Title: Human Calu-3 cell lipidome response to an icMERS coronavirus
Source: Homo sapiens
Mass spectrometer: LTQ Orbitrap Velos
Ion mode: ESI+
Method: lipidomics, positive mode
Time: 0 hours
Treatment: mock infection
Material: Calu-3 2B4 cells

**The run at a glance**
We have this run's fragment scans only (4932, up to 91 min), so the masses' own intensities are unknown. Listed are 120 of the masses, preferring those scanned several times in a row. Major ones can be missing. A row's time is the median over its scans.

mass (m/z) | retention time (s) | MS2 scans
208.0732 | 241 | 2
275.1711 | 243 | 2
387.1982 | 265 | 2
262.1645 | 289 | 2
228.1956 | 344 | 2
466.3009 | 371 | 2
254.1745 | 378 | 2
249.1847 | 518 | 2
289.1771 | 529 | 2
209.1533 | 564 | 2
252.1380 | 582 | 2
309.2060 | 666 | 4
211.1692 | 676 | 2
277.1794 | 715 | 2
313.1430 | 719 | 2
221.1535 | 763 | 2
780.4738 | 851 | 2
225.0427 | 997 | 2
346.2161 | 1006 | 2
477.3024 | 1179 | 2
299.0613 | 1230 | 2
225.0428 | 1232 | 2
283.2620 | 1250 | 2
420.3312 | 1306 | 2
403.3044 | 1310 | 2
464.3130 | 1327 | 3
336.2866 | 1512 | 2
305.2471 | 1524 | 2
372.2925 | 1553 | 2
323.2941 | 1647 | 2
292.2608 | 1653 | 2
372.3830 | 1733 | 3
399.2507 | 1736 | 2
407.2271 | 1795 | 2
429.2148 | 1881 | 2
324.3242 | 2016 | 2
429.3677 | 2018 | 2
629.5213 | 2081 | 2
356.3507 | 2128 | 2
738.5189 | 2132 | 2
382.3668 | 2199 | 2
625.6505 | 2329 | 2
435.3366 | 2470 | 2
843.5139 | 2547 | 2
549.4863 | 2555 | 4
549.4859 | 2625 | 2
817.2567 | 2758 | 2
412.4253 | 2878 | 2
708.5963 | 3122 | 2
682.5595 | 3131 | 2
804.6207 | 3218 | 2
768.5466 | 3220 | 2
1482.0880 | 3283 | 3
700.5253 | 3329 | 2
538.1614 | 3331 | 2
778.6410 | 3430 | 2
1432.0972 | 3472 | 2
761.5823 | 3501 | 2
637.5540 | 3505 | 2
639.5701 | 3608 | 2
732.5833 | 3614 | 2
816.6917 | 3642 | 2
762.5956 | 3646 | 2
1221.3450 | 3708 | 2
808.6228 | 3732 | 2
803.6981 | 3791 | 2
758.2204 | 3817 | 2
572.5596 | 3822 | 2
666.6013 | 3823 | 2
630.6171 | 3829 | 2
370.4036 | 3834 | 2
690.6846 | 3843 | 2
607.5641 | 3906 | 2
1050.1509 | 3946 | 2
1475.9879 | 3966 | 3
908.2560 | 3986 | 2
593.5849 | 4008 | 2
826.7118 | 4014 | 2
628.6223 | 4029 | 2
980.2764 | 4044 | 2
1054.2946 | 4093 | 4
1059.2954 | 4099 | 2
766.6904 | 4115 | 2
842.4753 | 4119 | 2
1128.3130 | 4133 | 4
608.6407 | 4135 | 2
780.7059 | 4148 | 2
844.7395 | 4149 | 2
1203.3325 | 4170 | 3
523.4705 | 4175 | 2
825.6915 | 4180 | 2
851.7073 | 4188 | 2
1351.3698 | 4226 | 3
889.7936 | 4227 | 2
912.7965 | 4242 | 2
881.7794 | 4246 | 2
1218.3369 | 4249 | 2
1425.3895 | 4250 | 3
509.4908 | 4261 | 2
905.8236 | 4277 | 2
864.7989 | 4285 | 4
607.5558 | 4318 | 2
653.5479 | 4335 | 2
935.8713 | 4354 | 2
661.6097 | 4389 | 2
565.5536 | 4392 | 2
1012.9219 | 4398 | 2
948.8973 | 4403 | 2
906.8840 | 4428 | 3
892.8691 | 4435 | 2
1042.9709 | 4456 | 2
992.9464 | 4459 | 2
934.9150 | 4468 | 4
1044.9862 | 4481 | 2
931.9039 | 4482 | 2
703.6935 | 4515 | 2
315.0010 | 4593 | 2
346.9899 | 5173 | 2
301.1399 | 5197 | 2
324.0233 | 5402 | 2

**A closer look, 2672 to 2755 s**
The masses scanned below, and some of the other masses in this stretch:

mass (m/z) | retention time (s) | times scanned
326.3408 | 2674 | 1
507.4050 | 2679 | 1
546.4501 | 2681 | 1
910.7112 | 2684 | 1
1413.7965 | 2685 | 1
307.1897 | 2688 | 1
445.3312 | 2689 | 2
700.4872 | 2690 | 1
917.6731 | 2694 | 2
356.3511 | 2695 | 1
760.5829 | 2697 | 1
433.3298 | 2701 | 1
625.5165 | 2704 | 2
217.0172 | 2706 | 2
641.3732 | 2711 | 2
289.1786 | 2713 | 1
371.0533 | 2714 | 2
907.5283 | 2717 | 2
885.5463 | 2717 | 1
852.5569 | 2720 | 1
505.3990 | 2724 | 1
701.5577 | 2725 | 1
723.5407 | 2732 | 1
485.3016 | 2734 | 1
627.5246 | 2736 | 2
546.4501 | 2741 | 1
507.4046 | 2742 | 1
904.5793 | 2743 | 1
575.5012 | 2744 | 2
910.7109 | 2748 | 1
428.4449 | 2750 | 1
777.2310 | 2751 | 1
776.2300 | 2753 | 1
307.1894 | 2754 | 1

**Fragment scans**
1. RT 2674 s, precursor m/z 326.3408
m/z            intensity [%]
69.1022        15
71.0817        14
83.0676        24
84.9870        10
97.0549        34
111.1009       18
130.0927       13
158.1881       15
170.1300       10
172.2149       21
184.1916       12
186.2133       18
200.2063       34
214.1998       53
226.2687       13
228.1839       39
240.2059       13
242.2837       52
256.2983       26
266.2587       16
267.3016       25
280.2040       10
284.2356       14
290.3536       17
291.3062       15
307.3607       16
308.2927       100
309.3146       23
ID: Ion formula probably C21H44NO+.

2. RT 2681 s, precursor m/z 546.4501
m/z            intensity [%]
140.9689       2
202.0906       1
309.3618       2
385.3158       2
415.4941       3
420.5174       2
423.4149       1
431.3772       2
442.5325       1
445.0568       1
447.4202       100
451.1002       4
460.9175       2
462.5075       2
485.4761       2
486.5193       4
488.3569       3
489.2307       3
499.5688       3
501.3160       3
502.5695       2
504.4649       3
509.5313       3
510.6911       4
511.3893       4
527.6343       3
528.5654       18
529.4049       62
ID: Ion formula probably C34H60NO4+.
Fragment ions: 447.4202 C30H55O2+

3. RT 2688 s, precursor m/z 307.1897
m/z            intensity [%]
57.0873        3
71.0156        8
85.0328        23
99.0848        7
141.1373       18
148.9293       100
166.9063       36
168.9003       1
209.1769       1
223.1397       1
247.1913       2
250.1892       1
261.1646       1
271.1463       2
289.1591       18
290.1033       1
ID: Ion formula C18H27O4+; adduct and structure open. A better scan would help confirm this. Some main peaks are unassigned, so the spectrum may be mixed.

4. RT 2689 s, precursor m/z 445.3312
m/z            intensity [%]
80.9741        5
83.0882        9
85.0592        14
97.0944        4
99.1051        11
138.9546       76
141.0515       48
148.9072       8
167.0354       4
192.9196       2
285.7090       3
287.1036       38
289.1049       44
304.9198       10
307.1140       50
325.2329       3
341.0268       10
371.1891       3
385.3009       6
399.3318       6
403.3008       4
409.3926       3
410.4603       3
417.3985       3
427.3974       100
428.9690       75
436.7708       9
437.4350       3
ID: Ion formula probably C28H45O4+. A better scan would help confirm this. Some main peaks are unassigned, so the spectrum may be mixed.

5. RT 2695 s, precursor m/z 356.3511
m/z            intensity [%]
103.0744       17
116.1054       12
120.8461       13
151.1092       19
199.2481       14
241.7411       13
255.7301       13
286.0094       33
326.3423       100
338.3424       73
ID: Ion formula C22H46NO2+; adduct and structure open. A better scan would help confirm this.
Fragment ions: 338.3424 C22H44NO+ | 326.3423 C21H44NO+

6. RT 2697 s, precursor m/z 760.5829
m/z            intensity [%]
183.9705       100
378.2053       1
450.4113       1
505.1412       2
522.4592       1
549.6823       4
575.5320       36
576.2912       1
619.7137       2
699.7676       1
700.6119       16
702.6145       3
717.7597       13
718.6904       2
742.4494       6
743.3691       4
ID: Ion formula probably C42H83NO8P+. A better scan would help confirm this. Some main peaks are unassigned, so the spectrum may be mixed.

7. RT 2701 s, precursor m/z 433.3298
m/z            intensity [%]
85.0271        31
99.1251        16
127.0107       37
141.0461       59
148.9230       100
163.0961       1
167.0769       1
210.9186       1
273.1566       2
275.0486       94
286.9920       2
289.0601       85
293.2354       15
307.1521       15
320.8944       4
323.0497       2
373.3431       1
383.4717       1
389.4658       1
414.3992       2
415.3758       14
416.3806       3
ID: Ion formula probably C27H45O4+. A better scan would help confirm this. Some main peaks are unassigned, so the spectrum may be mixed.

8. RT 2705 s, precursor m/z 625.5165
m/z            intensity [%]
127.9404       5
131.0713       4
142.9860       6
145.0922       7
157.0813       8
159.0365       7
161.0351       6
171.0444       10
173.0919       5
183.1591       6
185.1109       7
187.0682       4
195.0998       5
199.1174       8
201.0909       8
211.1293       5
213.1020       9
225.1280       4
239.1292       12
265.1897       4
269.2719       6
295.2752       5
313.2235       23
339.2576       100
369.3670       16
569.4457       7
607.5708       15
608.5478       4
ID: Ion formula C41H69O4+; adduct and structure open. A better scan would help confirm this. Some main peaks are unassigned, so the spectrum may be mixed.

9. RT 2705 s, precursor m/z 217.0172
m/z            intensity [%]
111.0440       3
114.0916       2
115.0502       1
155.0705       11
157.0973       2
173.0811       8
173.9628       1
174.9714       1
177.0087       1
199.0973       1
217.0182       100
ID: No formula scored well. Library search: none.

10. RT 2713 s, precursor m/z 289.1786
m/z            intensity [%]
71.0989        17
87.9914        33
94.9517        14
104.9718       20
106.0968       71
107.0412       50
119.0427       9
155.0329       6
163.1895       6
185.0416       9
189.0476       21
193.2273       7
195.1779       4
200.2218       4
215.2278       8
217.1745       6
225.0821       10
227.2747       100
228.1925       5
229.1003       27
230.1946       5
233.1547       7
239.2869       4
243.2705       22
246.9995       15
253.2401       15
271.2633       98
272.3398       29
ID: Ion formula C18H25O3+; adduct and structure open. A better scan would help confirm this. Some main peaks are unassigned, so the spectrum may be mixed.

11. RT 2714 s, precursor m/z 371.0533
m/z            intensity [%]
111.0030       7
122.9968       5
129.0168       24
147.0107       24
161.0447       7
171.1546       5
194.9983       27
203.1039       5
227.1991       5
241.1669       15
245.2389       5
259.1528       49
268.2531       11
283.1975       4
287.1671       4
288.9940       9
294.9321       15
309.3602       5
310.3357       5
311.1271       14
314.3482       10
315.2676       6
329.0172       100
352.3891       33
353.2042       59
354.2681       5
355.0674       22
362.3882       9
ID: Likely metal adduct ion. A better scan would help confirm this.

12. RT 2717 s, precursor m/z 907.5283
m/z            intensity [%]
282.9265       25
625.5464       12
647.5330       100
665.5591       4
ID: Ion C47H81NaO13P+, likely [M+Na]+ of C47H81O13P; structure open. A better scan would help confirm this.

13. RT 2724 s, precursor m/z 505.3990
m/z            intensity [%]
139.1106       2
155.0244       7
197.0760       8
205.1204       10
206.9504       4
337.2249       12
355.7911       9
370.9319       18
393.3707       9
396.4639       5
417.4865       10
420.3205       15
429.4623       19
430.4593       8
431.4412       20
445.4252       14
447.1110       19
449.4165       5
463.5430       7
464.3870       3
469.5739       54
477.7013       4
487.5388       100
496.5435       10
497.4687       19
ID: Ion formula probably C30H53N2O4+. A better scan would help confirm this. Some main peaks are unassigned, so the spectrum may be mixed.

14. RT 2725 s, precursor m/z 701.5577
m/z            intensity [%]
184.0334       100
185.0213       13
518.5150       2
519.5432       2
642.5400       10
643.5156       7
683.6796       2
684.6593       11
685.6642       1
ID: Ion formula probably C39H78N2O6P+. A better scan would help confirm this. Some main peaks are unassigned, so the spectrum may be mixed.

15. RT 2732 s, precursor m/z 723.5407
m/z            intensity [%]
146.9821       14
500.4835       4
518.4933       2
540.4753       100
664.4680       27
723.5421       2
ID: A weak lead: SM 34:2;O2, C39H77N2O6P, [M+Na]+.
Fragment ions: 723.5421 precursor | 664.4680 C36H68NNaO6P+ | 146.9821 C2H5NaO4P+

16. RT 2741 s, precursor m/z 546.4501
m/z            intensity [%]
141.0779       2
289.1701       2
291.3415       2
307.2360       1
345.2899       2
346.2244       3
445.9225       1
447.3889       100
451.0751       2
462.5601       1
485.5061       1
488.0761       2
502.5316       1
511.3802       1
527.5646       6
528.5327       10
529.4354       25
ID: Ion formula probably C34H60NO4+. A better scan would help confirm this.
Fragment ions: 447.3889 C32H49N+•

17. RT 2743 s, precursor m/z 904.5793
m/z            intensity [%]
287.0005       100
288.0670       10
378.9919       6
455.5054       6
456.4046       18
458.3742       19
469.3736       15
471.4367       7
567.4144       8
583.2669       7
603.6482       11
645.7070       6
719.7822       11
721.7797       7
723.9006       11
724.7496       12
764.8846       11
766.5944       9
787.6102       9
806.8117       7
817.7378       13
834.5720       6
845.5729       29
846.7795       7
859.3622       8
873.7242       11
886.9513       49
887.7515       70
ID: Ion formula probably C47H85NO13P+. What was isolated is the M+2 isotope of that ion.

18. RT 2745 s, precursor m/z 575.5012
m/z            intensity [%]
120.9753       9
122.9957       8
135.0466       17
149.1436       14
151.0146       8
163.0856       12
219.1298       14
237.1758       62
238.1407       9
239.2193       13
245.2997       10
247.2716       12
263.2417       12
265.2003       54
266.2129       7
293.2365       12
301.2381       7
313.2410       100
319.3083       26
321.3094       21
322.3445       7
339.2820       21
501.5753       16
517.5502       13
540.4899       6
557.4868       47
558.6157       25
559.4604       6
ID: Ion formula probably C37H67O4+. Some main peaks are unassigned, so the spectrum may be mixed.

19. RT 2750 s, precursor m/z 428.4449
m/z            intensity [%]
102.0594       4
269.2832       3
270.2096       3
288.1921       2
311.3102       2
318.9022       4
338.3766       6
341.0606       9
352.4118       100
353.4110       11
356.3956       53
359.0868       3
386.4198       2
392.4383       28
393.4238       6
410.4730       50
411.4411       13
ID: Ion formula probably C27H58NO2+. A better scan would help confirm this.

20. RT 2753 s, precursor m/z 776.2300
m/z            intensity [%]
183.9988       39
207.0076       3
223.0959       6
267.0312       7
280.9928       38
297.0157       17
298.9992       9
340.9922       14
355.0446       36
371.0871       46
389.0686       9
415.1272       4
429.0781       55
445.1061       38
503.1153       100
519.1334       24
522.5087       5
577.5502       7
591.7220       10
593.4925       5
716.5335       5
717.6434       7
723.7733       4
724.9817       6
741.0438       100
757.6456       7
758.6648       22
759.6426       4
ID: Likely siloxane background ion. A better scan would help confirm this.

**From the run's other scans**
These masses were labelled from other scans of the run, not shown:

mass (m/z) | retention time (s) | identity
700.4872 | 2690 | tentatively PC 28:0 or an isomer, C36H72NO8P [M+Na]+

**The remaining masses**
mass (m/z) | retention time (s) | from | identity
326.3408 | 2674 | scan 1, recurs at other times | tentatively C21H44NO+ (perhaps background, or a peak's tail)
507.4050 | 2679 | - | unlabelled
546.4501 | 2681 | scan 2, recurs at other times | tentatively C34H60NO4+ (perhaps background, or a peak's tail)
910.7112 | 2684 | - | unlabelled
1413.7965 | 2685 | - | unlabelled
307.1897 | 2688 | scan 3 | probably C18H27O4+ (the spectrum may be mixed)
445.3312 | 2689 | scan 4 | tentatively C28H45O4+ (the spectrum may be mixed)
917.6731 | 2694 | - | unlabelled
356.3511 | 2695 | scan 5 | probably C22H46NO2+
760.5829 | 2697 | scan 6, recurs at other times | tentatively C42H83NO8P+ (the spectrum may be mixed) (perhaps background, or a peak's tail)
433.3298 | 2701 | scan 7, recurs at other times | tentatively C27H45O4+ (the spectrum may be mixed) (perhaps background, or a peak's tail)
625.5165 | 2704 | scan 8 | probably C41H69O4+ (the spectrum may be mixed)
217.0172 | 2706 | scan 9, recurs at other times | unlabelled (perhaps background, or a peak's tail)
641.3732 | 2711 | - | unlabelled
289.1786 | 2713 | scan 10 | probably C18H25O3+ (the spectrum may be mixed)
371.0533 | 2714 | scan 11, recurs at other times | probably a metal adduct ion (perhaps background, or a peak's tail)
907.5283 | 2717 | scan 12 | probably C47H81O13P [M+Na]+
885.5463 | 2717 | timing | probably [M+H]+ of the molecule that gives 907.5283 (C47H81O13P)
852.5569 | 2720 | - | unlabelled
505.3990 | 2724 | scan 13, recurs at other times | tentatively C30H53N2O4+ (the spectrum may be mixed) (perhaps background, or a peak's tail)
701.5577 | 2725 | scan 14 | tentatively C39H78N2O6P+ (the spectrum may be mixed)
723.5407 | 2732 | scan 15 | tentatively SM 34:2;O2, C39H77N2O6P [M+Na]+
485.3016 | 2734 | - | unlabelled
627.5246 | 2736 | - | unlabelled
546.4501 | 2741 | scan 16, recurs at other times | tentatively C34H60NO4+ (perhaps background, or a peak's tail)
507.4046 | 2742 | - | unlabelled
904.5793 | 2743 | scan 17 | perhaps an isotope peak of C47H85NO13P+
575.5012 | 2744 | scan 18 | tentatively C37H67O4+ (the spectrum may be mixed)
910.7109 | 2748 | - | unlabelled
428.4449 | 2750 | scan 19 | tentatively C27H58NO2+
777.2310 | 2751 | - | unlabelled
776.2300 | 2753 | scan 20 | probably a siloxane background ion
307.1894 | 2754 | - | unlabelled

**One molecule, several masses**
- At 2717 s, 2 masses probably come from one molecule, C47H81O13P: 907.5283 [M+Na]+ and 885.5463 [M+H]+.